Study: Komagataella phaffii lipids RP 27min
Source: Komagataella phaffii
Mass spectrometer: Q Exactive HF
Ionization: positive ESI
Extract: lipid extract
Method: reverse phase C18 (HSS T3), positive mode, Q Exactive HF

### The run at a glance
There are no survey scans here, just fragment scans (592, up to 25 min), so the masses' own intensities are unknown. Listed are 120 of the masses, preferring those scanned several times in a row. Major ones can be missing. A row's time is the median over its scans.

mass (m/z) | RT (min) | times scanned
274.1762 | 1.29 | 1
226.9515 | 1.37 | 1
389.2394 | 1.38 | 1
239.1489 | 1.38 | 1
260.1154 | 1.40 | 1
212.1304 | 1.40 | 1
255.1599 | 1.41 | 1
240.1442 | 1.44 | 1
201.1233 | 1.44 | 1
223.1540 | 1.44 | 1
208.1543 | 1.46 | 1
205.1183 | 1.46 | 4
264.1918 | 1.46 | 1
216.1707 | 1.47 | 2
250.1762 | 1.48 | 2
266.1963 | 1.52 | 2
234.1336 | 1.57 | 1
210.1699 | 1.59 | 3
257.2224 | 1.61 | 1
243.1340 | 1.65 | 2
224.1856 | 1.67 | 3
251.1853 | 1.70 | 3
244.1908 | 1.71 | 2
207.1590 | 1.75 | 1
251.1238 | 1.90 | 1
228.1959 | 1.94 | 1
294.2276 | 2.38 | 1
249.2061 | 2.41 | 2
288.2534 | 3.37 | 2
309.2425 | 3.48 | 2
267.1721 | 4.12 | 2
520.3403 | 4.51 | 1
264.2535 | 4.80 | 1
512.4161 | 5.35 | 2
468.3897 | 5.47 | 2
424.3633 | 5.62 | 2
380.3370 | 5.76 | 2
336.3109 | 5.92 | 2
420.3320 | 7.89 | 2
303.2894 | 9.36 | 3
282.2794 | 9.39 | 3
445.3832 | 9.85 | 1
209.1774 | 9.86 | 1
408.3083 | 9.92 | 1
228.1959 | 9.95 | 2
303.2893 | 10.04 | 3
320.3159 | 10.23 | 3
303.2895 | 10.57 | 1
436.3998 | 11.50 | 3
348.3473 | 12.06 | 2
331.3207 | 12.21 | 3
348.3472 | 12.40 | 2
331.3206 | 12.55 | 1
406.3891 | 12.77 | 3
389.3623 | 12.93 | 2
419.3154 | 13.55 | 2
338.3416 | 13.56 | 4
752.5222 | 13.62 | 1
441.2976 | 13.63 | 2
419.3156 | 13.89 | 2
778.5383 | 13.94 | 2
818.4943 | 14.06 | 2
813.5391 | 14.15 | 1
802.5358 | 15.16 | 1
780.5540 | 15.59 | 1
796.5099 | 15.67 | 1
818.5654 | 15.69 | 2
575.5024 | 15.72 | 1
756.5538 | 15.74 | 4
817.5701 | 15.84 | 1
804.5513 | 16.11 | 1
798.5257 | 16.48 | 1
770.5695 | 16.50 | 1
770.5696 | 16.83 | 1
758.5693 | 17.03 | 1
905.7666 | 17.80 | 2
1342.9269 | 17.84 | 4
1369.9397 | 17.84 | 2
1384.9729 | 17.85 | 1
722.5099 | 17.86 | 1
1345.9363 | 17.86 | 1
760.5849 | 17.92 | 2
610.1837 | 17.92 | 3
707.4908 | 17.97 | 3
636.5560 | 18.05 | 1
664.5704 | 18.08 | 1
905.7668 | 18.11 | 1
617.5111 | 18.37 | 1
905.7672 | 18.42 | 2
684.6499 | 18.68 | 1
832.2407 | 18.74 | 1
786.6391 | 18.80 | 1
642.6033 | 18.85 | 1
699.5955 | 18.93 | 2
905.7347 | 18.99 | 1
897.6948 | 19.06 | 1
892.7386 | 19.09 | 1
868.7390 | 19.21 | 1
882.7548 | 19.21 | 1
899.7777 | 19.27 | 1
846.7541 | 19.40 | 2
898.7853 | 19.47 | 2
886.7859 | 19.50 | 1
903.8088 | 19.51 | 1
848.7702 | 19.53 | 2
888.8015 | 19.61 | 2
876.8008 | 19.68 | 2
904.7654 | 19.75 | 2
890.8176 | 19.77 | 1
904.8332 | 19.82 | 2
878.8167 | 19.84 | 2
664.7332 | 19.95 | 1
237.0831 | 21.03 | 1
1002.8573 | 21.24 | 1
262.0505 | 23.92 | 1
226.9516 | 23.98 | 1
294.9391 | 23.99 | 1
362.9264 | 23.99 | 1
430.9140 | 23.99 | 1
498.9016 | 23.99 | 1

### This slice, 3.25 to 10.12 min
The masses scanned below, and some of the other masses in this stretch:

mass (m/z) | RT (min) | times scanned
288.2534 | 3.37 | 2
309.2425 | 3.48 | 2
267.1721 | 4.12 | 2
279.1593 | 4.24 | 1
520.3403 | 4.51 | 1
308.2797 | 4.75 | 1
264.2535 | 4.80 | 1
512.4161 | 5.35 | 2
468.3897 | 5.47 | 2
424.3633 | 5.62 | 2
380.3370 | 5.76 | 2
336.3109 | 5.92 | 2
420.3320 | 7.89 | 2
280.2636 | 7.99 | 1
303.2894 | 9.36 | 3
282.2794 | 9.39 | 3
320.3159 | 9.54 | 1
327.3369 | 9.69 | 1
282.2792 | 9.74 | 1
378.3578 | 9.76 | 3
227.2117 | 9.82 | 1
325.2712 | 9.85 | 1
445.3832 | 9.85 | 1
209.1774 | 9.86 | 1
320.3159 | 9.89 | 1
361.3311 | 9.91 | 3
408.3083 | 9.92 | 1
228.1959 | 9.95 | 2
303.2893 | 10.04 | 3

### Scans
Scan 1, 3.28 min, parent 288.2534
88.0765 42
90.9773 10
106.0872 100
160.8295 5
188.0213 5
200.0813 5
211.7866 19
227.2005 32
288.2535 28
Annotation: Low-mass fragments fit 106.0872 C4H12NO2+, 88.0765 C4H10NO+.

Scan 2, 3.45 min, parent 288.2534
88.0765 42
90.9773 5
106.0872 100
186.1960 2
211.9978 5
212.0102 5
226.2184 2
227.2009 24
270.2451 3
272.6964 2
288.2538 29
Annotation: [M+H]+ of C16H33NO3: Lauryl diethanolamide, CCCCCCCCCCCC(=O)N(CCO)CCO, or an isomer much like it. (p = 0.99). Class: Fatty Acyls.
Peak formulas, by exact mass:
  88.0765 C4H10NO+
  106.0872 C4H12NO2+
  288.2538 C16H34NO3+ (precursor)
Structure candidates for C16H33NO3 [M+H]+, most likely first:
  Lauryl diethanolamide, CCCCCCCCCCCC(=O)N(CCO)CCO, p=0.16
  something else, p=0.84

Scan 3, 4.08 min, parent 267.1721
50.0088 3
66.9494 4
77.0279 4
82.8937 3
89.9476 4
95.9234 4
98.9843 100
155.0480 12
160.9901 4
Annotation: Tentatively Tributyl phosphate, CCCCOP(=O)(OCCCC)OCCCC (C12H27O4P, [M+H]+). (p = 0.62). Class: Organic phosphoric acids and derivatives.
Peak formulas, by exact mass:
  98.9843 H4O4P+
  155.0480 C4H12O4P+
Structure candidates for C12H27O4P [M+H]+, most likely first:
  Tributyl phosphate, CCCCOP(=O)(OCCCC)OCCCC, p=0.62
  Triisobutyl phosphate, CC(C)COP(=O)(OCC(C)C)OCC(C)C, p=0.04
  something else, p=0.34

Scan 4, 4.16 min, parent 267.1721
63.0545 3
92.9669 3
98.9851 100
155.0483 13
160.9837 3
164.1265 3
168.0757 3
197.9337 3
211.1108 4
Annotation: Tributyl phosphate, CCCCOP(=O)(OCCCC)OCCCC; C12H27O4P, [M+H]+. No standard was run. (p = 0.90). Class: Organic phosphoric acids and derivatives.
Peak formulas, by exact mass:
  98.9851 H4O4P+
  155.0483 C4H12O4P+
Structure candidates for C12H27O4P [M+H]+, most likely first:
  Tributyl phosphate, CCCCOP(=O)(OCCCC)OCCCC, p=0.90
  something else, p=0.10

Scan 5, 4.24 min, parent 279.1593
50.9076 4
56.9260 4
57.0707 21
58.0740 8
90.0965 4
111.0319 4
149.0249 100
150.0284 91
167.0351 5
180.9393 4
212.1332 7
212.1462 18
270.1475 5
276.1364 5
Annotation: C16H23O4+; most likely C16H22O4 as [M+H]+. No structure assigned. (p = 0.89). Class: Benzene and substituted derivatives.
Peak formulas, by exact mass:
  57.0707 C4H9+
  149.0249 C8H5O3+
  167.0351 C8H7O4+
Structure candidates for C16H22O4 [M+H]+, most likely first:
  Diisobutyl phthalate, CC(C)COC(=O)c1ccccc1C(=O)OCC(C)C, p=0.23
  Dibutyl phthalate, CCCCOC(=O)c1ccccc1C(=O)OCCCC, p=0.08
  MEHP, CCCCC(CC)COC(=O)c1ccccc1C(=O)O, p=0.06
  Octyl hydrogen phthalate, CCCCCCCCOC(=O)c1ccccc1C(=O)O, p=0.04
  something else, p=0.59

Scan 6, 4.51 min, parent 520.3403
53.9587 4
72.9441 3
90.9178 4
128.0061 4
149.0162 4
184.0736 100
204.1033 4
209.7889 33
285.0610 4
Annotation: Tentative composition C26H51NO7P+.

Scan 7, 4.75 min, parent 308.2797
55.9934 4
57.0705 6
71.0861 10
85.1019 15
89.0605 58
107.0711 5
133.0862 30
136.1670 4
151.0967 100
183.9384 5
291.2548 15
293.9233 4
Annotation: Tentative composition C16H38NO4+. This spectrum alone may not be enough to confirm it. (p = 0.69).
Peak formulas, by exact mass:
  57.0705 C4H9+
  71.0861 C5H11+
  85.1019 C6H13+
  107.0711 C4H11O3+
  291.2548 C16H35O4+ (loss of NH3)
Structure candidates for C16H34O4 [M+NH4]+, most likely first:
  2-[2-(2-decoxyethoxy)ethoxy]ethanol, CCCCCCCCCCOCCOCCOCCO, p=0.25
  2-[2-(2-decan-2-yloxyethoxy)ethoxy]ethanol, CCCCCCCCC(C)OCCOCCOCCO, p=0.11
  something else, p=0.64

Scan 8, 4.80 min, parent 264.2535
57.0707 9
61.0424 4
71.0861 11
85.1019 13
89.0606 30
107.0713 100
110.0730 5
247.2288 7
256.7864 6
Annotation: C14H34NO3+; most likely C14H30O3 as [M+NH4]+. No structure assigned. (p = 0.95).
Peak formulas, by exact mass:
  57.0707 C4H9+
  71.0861 C5H11+
  85.1019 C6H13+
  107.0713 C4H11O3+
  247.2288 C14H31O3+ (loss of NH3)
Structure candidates for C14H30O3 [M+NH4]+, most likely first:
  2-(2-decoxyethoxy)ethanol, CCCCCCCCCCOCCOCCO, p=0.24
  2-[2-(8-methylnonoxy)ethoxy]ethanol, CC(C)CCCCCCCOCCOCCO, p=0.08
  2-[2-(7-methylnonoxy)ethoxy]ethanol, CCC(C)CCCCCCOCCOCCO, p=0.04
  something else, p=0.64

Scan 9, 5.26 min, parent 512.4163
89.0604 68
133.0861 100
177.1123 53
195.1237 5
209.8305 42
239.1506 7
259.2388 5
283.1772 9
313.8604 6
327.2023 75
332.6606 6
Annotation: Composition C26H58NO8+; not identified further. A better scan would help confirm this.

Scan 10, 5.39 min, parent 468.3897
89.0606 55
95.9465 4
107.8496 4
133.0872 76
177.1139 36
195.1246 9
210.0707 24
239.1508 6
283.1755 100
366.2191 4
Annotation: C24H54NO7+; most likely C24H50O7 as [M+NH4]+. No structure assigned. (p = 0.83). Class: Organooxygen compounds.
Peak formulas, by exact mass:
  195.1246 C8H19O5+
  239.1508 C10H23O6+
Structure candidates for C24H50O7 [M+NH4]+, most likely first:
  Hexaethylene glycol monododecyl ether, CCCCCCCCCCCCOCCOCCOCCOCCOCCOCCO, p=0.38
  CCCCCCCCCCC(C)OCCOCCOCCOCCOCCOCCO (in silico), p=0.05
  something else, p=0.57

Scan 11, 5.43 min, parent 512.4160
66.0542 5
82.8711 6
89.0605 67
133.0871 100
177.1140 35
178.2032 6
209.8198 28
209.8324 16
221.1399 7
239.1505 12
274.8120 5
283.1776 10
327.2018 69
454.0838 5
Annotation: C26H58NO8+; most likely C26H54O8 as [M+NH4]+. No structure assigned. (p = 0.92). Class: Organooxygen compounds.
Peak formulas, by exact mass:
  89.0605 C4H9O2+
  133.0871 C6H13O3+
  177.1140 C8H17O4+
  221.1399 C10H21O5+
  239.1505 C10H23O6+
  283.1776 C12H27O7+
Structure candidates for C26H54O8 [M+NH4]+, most likely first:
  Dodecylheptaglycol, CCCCCCCCCCCCOCCOCCOCCOCCOCCOCCOCCO, p=0.28
  CCCCCCCCCCC(C)OCCOCCOCCOCCOCCOCCOCCO (in silico), p=0.05
  something else, p=0.67

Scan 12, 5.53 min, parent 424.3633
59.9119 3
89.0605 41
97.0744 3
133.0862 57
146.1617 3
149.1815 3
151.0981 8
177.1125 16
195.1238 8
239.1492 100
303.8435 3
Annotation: Tentative composition C22H50NO6+. This spectrum alone may not be enough to confirm it.

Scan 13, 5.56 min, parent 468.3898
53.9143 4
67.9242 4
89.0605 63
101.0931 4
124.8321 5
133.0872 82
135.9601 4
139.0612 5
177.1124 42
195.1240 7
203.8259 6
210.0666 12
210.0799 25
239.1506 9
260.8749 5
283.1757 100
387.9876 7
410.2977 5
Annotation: Tentative composition C24H54NO7+. This spectrum alone may not be enough to confirm it.

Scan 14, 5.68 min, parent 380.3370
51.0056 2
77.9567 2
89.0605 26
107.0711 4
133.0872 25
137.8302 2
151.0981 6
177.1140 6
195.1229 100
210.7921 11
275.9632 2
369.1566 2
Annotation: Low-mass fragments fit 151.0981 C6H15O4+, 133.0872 C6H13O3+, 89.0605 C4H9O2+.

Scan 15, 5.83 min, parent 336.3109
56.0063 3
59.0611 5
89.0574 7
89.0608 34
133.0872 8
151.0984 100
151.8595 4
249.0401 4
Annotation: Tentatively Triethylene Glycol Monododecyl Ether, CCCCCCCCCCCCOCCOCCOCCO or a related isomer (C18H38O4, [M+NH4]+). A better scan would help confirm this. (p = 0.61).
Peak formulas, by exact mass:
  151.0984 C6H15O4+

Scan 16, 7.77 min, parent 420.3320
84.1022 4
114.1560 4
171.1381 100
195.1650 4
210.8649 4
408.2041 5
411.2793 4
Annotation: Tentative composition C22H46NO6+.

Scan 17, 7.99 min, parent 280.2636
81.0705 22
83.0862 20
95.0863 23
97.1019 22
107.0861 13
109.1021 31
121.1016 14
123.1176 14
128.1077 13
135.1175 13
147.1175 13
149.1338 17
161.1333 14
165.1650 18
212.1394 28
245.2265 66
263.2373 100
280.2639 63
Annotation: Low-mass fragments fit 165.1650 C12H21+, 149.1338 C11H17+, 135.1175 C10H15+, 123.1176 C9H15+, 109.1021 C8H13+, 107.0861 C8H11+, 97.1019 C7H13+, 95.0863 C7H11+, 83.0862 C6H11+, 81.0705 C6H9+.

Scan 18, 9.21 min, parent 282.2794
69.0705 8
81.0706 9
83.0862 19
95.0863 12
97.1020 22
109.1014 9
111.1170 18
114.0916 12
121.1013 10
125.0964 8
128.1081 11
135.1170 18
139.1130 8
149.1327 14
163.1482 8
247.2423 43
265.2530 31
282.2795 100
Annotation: Low-mass fragments fit 139.1130 C9H15O+, 128.1081 C7H14NO+, 97.1020 C7H13+, 95.0863 C7H11+, 83.0862 C6H11+, 81.0706 C6H9+, 69.0705 C5H9+.

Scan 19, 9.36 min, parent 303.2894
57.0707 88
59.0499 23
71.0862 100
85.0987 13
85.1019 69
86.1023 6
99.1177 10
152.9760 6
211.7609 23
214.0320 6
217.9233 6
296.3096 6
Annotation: C18H39O3+; most likely C18H38O3 as [M+H]+. No structure assigned. (p = 0.79).
Peak formulas, by exact mass:
  57.0707 C4H9+
  59.0499 C3H7O+
  71.0862 C5H11+
  85.1019 C6H13+
  99.1177 C7H15+
Structure candidates for C18H38O3 [M+H]+, most likely first:
  1-(1-dodecoxypropan-2-yloxy)propan-2-ol, CCCCCCCCCCCCOCC(C)OCC(C)O, p=0.10
  2-(2-dodecoxypropoxy)propan-1-ol, CCCCCCCCCCCCOC(C)COC(C)CO, p=0.04
  2-(2-tetradecoxyethoxy)ethanol, CCCCCCCCCCCCCCOCCOCCO, p=0.03
  something else, p=0.83

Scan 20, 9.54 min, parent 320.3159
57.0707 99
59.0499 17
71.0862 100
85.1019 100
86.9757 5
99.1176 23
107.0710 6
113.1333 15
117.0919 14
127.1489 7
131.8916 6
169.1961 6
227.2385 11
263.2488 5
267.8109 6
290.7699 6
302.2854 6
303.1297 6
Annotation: C18H42NO3+; most likely C18H38O3 as [M+NH4]+. No structure assigned. (p = 0.84). Class: Organooxygen compounds.
Peak formulas, by exact mass:
  57.0707 C4H9+
  59.0499 C3H7O+
  71.0862 C5H11+
  85.1019 C6H13+
  99.1176 C7H15+
  107.0710 C4H11O3+
  113.1333 C8H17+
  117.0919 C6H13O2+
  127.1489 C9H19+
  169.1961 C12H25+
  227.2385 C15H31O+
Structure candidates for C18H38O3 [M+NH4]+, most likely first:
  1-(1-dodecoxypropan-2-yloxy)propan-2-ol, CCCCCCCCCCCCOCC(C)OCC(C)O, p=0.12
  something else, p=0.88

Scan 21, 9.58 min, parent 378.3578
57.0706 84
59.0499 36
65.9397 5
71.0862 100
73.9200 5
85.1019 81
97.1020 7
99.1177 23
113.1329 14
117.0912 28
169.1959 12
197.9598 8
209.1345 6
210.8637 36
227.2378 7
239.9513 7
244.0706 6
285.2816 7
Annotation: C21H48NO4+; most likely C21H44O4 as [M+NH4]+. No structure assigned. (p = 0.96). Class: Organooxygen compounds.
Peak formulas, by exact mass:
  57.0706 C4H9+
  59.0499 C3H7O+
  71.0862 C5H11+
  85.1019 C6H13+
  97.1020 C7H13+
  99.1177 C7H15+
  113.1329 C8H17+
  117.0912 C6H13O2+
  169.1959 C12H25+
  285.2816 C18H37O2+
Structure candidates for C21H44O4 [M+NH4]+, most likely first:
  1-[1-(1-dodecoxypropan-2-yloxy)propan-2-yloxy]propan-2-ol, CCCCCCCCCCCCOCC(C)OCC(C)OCC(C)O, p=0.52
  2-[2-(2-dodecoxypropoxy)propoxy]propan-1-ol, CCCCCCCCCCCCOC(C)COC(C)COC(C)CO, p=0.08
  something else, p=0.40

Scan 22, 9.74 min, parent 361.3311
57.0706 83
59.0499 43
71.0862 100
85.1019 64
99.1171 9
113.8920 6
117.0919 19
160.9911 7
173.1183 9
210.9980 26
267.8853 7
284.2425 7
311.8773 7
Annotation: C21H45O4+; most likely C21H44O4 as [M+H]+. No structure assigned. (p = 0.97). Class: Organooxygen compounds.
Peak formulas, by exact mass:
  57.0706 C4H9+
  59.0499 C3H7O+
  71.0862 C5H11+
  85.1019 C6H13+
  99.1171 C7H15+
  117.0919 C6H13O2+
  173.1183 C9H17O3+
Structure candidates for C21H44O4 [M+H]+, most likely first:
  1-[1-(1-dodecoxypropan-2-yloxy)propan-2-yloxy]propan-2-ol, CCCCCCCCCCCCOCC(C)OCC(C)OCC(C)O, p=0.36
  2-[2-(2-dodecoxypropoxy)propoxy]propan-1-ol, CCCCCCCCCCCCOC(C)COC(C)COC(C)CO, p=0.08
  something else, p=0.56

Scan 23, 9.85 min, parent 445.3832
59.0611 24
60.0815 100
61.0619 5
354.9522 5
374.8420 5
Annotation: Low-mass fragments fit 60.0815 C3H10N+, 59.0611 C2H7N2+.

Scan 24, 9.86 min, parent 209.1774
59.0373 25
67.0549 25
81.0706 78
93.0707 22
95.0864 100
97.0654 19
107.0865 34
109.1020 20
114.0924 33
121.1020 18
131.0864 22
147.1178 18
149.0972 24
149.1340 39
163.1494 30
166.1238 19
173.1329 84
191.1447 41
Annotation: Low-mass fragments fit 166.1238 C10H16NO+, 163.1494 C12H19+, 149.1340 C11H17+.

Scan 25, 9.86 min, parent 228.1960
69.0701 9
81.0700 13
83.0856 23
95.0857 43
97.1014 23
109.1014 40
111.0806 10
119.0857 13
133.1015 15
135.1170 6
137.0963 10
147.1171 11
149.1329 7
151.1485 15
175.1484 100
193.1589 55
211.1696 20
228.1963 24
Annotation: The ion is best explained as C13H26NO2+.
Peak formulas, by exact mass:
  69.0701 C5H9+
  81.0700 C6H9+
  83.0856 C6H11+
  95.0857 C7H11+
  97.1014 C7H13+
  109.1014 C8H13+
  111.0806 C7H11O+
  119.0857 C9H11+
  133.1015 C10H13+
  149.1329 C11H17+
  228.1963 C13H26NO2+ (precursor)

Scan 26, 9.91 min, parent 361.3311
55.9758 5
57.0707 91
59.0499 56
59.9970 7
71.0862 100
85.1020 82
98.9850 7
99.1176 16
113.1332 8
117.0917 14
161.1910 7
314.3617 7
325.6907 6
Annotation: C21H45O4+; most likely C21H44O4 as [M+H]+. No structure assigned. (p = 0.98). Class: Organooxygen compounds.
Peak formulas, by exact mass:
  57.0707 C4H9+
  59.0499 C3H7O+
  71.0862 C5H11+
  85.1020 C6H13+
  99.1176 C7H15+
  113.1332 C8H17+
  117.0917 C6H13O2+
Structure candidates for C21H44O4 [M+H]+, most likely first:
  1-[1-(1-dodecoxypropan-2-yloxy)propan-2-yloxy]propan-2-ol, CCCCCCCCCCCCOCC(C)OCC(C)OCC(C)O, p=0.37
  2-[2-(2-dodecoxypropoxy)propoxy]propan-1-ol, CCCCCCCCCCCCOC(C)COC(C)COC(C)CO, p=0.08
  something else, p=0.55

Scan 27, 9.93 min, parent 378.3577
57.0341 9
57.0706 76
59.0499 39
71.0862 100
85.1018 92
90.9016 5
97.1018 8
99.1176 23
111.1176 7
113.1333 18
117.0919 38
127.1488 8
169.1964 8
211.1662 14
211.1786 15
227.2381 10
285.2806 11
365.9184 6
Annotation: C21H48NO4+; most likely C21H44O4 as [M+NH4]+. No structure assigned. (p = 0.97). Class: Organooxygen compounds.
Peak formulas, by exact mass:
  57.0341 C3H5O+
  57.0706 C4H9+
  59.0499 C3H7O+
  71.0862 C5H11+
  85.1018 C6H13+
  97.1018 C7H13+
  99.1176 C7H15+
  111.1176 C8H15+
  113.1333 C8H17+
  117.0919 C6H13O2+
  127.1488 C9H19+
  169.1964 C12H25+
  285.2806 C18H37O2+
Structure candidates for C21H44O4 [M+NH4]+, most likely first:
  1-[1-(1-dodecoxypropan-2-yloxy)propan-2-yloxy]propan-2-ol, CCCCCCCCCCCCOCC(C)OCC(C)OCC(C)O, p=0.53
  2-[2-(2-dodecoxypropoxy)propoxy]propan-1-ol, CCCCCCCCCCCCOC(C)COC(C)COC(C)CO, p=0.08
  something else, p=0.39

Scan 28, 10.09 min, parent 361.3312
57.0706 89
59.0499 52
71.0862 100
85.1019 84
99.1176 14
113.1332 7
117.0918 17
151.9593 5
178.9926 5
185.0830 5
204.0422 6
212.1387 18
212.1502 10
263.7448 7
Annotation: C21H45O4+; most likely C21H44O4 as [M+H]+. No structure assigned. (p = 0.98). Class: Organooxygen compounds.
Peak formulas, by exact mass:
  57.0706 C4H9+
  59.0499 C3H7O+
  71.0862 C5H11+
  85.1019 C6H13+
  99.1176 C7H15+
  113.1332 C8H17+
  117.0918 C6H13O2+
Structure candidates for C21H44O4 [M+H]+, most likely first:
  1-[1-(1-dodecoxypropan-2-yloxy)propan-2-yloxy]propan-2-ol, CCCCCCCCCCCCOCC(C)OCC(C)OCC(C)O, p=0.37
  2-[2-(2-dodecoxypropoxy)propoxy]propan-1-ol, CCCCCCCCCCCCOC(C)COC(C)COC(C)CO, p=0.08
  something else, p=0.55

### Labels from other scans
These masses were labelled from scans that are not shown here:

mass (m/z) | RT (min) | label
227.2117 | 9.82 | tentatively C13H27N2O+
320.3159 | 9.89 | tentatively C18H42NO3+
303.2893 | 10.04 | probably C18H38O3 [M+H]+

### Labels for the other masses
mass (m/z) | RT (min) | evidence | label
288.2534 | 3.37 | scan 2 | Lauryl diethanolamide or an isomer, C16H33NO3 [M+H]+, usually a lab contaminant
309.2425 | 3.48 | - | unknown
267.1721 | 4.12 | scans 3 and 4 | Tributyl phosphate, C12H27O4P [M+H]+, usually a lab contaminant
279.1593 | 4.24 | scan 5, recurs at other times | probably C16H22O4 [M+H]+ (perhaps background, or a peak's tail)
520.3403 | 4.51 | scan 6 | tentatively C26H51NO7P+
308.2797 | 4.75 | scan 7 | tentatively C16H38NO4+
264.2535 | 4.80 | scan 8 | probably C14H30O3 [M+NH4]+
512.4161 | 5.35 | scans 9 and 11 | probably C26H54O8 [M+NH4]+, in a PEG-type series, so probably a contaminant
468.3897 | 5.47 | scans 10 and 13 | probably C24H50O7 [M+NH4]+, in a PEG-type series, so probably a contaminant
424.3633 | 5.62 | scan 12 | tentatively C22H50NO6+, in a PEG-type series, so probably a contaminant
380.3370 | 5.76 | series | likely a PEG-type polymer or detergent, in a series 44.026 Da apart in neutral mass
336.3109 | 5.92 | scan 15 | tentatively Triethylene Glycol Monododecyl Ether or an isomer, C18H38O4 [M+NH4]+, usually a lab contaminant
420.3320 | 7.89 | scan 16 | tentatively C22H46NO6+
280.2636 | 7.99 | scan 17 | unknown
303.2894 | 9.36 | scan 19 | probably C18H38O3 [M+H]+
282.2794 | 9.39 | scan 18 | unknown
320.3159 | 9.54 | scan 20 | probably C18H38O3 [M+NH4]+
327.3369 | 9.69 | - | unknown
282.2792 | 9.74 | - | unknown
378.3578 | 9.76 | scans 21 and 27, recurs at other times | probably C21H44O4 [M+NH4]+ (perhaps background, or a peak's tail)
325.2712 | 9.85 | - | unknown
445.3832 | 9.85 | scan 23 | unknown
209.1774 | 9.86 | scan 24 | unknown
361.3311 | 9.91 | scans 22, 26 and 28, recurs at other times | probably C21H44O4 [M+H]+ (perhaps background, or a peak's tail)
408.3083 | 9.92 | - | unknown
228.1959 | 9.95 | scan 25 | C13H26NO2+